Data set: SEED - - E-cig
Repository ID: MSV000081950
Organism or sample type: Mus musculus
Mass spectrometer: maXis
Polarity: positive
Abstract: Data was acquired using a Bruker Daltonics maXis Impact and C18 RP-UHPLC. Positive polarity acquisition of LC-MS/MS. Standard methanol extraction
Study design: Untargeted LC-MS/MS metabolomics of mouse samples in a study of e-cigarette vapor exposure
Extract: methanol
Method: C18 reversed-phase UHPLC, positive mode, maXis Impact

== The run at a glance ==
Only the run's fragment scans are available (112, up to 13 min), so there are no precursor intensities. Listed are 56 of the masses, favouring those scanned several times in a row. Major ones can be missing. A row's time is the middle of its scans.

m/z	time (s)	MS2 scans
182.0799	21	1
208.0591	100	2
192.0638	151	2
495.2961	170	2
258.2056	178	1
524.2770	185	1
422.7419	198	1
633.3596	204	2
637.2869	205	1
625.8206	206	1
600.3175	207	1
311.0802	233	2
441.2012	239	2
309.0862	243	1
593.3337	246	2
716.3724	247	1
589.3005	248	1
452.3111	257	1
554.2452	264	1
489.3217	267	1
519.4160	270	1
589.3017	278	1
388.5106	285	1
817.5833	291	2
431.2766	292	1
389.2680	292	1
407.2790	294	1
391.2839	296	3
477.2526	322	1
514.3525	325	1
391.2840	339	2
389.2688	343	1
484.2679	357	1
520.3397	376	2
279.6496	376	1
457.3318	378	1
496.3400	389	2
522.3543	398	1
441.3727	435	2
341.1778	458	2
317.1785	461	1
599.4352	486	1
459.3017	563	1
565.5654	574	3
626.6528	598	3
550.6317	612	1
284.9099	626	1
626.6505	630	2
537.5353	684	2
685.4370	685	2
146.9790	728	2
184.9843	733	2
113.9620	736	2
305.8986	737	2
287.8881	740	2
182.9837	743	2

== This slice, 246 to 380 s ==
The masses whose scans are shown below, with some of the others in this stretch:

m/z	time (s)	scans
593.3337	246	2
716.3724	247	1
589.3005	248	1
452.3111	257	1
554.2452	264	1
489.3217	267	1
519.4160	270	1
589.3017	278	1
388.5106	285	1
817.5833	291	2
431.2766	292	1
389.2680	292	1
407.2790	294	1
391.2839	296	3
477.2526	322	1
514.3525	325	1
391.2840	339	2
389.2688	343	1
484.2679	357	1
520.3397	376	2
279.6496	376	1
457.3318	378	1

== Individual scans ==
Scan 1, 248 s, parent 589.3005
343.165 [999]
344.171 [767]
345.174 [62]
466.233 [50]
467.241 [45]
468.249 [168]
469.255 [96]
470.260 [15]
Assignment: Tentatively C=CC1=C(C)C(CC2=NC(=Cc3[nH]c(CC4NC(=O)C(C)=C4CC)c(C)c3CCC(=O)O)C(CCC(=O)O)=C2C)NC1=O (C33H40N4O6, [M+H]+). Class: Tetrapyrroles and derivatives.
Structure candidates for C33H40N4O6 [M+H]+, most likely first:
C=CC1=C(C)C(CC2=NC(=Cc3[nH]c(CC4NC(=O)C(C)=C4CC)c(C)c3CCC(=O)O)C(CCC(=O)O)=C2C)NC1=O 55%
none of these 45%
Peaks:
344.171 = C22H22N3O+
466.233 = C31H32NO3+
468.249 = C31H34NO3+

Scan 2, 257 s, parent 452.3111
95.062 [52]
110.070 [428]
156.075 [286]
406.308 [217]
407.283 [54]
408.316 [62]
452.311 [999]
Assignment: By mass alone: 156.075 C6H10N3O2+, 110.070 C5H8N3+. Often a marker: 110.070 (histidine immonium); isomers are possible.

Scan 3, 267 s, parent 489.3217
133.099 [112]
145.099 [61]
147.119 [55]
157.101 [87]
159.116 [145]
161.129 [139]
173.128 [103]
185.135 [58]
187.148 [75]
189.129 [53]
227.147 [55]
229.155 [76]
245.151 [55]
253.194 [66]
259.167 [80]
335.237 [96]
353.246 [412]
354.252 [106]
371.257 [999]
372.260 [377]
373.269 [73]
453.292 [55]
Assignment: Best ion formula, uncertain: C29H45O6+. A better scan would help confirm this.

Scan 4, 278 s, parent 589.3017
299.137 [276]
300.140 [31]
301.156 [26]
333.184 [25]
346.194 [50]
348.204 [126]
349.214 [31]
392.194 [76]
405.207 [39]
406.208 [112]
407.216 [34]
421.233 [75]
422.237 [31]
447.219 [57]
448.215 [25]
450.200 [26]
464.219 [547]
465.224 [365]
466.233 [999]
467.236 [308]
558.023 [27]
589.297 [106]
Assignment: Likely formula C33H40N4O6 ([M+H]+, ion C33H41N4O6+). Class: Tetrapyrroles and derivatives.
Structure candidates for C33H40N4O6 [M+H]+, most likely first:
CC=C1C(=CC2=NC(=Cc3[nH]c(CC4NC(=O)C(CC)=C4C)c(C)c3CCC(=O)O)C(CCC(=O)O)=C2C)NC(=O)C1C (in silico) 13%
none of these 87%
Peaks:
299.137 = C17H19N2O3+
346.194 = C15H28N3O6+
348.204 = C22H26N3O+
392.194 = C23H26N3O3+
406.208 = C24H28N3O3+
447.219 = C22H31N4O6+
464.219 = C31H30NO3+
465.224 = C28H33O6+
466.233 = C31H32NO3+
589.297 = C33H41N4O6+ precursor

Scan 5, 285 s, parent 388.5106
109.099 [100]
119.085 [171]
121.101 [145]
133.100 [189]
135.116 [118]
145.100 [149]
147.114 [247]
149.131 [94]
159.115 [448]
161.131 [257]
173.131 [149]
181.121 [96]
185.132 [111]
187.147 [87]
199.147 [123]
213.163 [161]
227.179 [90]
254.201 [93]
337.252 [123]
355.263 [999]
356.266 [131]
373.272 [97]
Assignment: By mass alone: 173.131 C13H17+, 161.131 C12H17+, 159.115 C12H15+, 149.131 C11H17+, 145.100 C11H13+, 135.116 C10H15+, 133.100 C10H13+.

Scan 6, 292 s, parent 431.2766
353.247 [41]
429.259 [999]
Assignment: Ion formula C24H40NaO5+; adduct and structure open.

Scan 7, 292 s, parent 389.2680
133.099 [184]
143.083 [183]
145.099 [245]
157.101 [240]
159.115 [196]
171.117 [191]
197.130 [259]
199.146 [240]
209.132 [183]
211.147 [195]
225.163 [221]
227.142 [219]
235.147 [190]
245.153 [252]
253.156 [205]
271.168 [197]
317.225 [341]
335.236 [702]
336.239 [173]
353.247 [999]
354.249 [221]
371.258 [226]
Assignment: Ion formula C24H37O4+; adduct and structure open. A better scan would help confirm this.

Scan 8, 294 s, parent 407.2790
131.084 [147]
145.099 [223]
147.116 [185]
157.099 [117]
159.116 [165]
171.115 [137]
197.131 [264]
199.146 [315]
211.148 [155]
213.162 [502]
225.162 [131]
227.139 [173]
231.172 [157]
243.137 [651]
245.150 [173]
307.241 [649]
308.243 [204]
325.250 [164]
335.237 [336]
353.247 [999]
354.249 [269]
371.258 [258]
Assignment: Ion formula C24H39O5+; adduct and structure open. A better scan would help confirm this.

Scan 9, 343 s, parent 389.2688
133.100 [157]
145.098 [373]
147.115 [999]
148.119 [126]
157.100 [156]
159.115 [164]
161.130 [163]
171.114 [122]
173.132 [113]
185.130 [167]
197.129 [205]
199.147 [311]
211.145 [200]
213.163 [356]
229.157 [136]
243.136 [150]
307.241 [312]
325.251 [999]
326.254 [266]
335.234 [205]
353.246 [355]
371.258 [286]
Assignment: Tentatively 3,12-Diketocholanic acid, CC(CCC(=O)O)C1CCC2C3CCC4CC(=O)CCC4(C)C3CC(=O)C12C (C24H36O4, [M+H]+). Class: Steroids and steroid derivatives.
Structure candidates for C24H36O4 [M+H]+, most likely first:
3,12-Diketocholanic acid, CC(CCC(=O)O)C1CCC2C3CCC4CC(=O)CCC4(C)C3CC(=O)C12C 69%
7,12-Dioxo-5beta-cholan-24-oic acid, CC(CCC(=O)O)C1CCC2C3C(=O)CC4CCCCC4(C)C3CC(=O)C12C 3%
none of these 28%
Peaks:
133.100 = C10H13+
147.115 = C11H15+
157.100 = C12H13+
159.115 = C12H15+
161.130 = C12H17+
173.132 = C13H17+
185.130 = C14H17+
199.147 = C15H19+
211.145 = C16H19+
213.163 = C16H21+
229.157 = C16H21O+
243.136 = C16H19O2+
325.251 = C23H33O+ (CH2O2 + H2O lost)
335.234 = C24H31O+ (3 H2O lost)

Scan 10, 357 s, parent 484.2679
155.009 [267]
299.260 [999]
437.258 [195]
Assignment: Best ion formula, uncertain: C21H43NO9P+. A better scan would help confirm this.

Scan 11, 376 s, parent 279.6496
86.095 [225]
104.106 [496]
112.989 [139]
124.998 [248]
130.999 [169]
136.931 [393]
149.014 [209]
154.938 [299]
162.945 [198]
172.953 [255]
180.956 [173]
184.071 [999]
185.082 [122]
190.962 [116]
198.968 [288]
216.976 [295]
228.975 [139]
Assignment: No annotation.

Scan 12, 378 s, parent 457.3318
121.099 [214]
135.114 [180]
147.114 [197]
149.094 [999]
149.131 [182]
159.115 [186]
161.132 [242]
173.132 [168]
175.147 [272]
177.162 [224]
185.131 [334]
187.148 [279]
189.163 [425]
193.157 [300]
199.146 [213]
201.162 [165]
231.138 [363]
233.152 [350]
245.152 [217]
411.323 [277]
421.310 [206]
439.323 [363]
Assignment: Likely formula C29H44O4 ([M+H]+, ion C29H45O4+).
Structure candidates for C29H44O4 [M+H]+, most likely first:
30-Norhederagenin, C=C1CCC2(C(=O)O)CCC3(C)C(=CCC4C5(C)CCC(O)C(C)(CO)C5CCC43C)C2C1 8%
CC(C)=CCCC1=C2C(CC3(C)C2CC(O)C2C4(C)CCC(O)C(C)C4CCC23C)OC1=O 5%
none of these 87%
Peaks:
149.094 = C10H13O+
149.131 = C11H17+
159.115 = C12H15+
161.132 = C12H17+
173.132 = C13H17+
175.147 = C13H19+
177.162 = C13H21+
185.131 = C14H17+
189.163 = C14H21+
193.157 = C13H21O+
199.146 = C15H19+
201.162 = C15H21+
233.152 = C15H21O2+
245.152 = C16H21O2+
411.323 = C28H43O2+ (CH2O2 lost)

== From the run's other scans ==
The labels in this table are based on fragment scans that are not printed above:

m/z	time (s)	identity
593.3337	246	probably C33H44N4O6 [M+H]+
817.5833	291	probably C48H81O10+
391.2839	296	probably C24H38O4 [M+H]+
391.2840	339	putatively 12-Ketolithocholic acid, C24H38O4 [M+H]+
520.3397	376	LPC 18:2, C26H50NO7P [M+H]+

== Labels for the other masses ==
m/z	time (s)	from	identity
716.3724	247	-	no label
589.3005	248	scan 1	tentatively C=CC1=C(C)C(CC2=NC(=Cc3[nH]c(CC4NC(=O)C(C)=C4CC)c(C)c3CCC(=O)O)C(CCC(=O)O)=C2C)NC1=O, C33H40N4O6 [M+H]+
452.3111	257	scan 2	no label
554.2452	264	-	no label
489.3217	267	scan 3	tentatively C29H45O6+
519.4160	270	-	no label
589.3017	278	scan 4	probably C33H40N4O6 [M+H]+
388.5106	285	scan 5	no label
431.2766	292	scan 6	probably C24H40NaO5+
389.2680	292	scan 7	probably C24H37O4+
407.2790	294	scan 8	probably C24H39O5+
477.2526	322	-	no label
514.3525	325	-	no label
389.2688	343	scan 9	tentatively 3,12-Diketocholanic acid, C24H36O4 [M+H]+
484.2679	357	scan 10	tentatively C21H43NO9P+
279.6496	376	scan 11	no label
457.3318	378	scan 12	probably C29H44O4 [M+H]+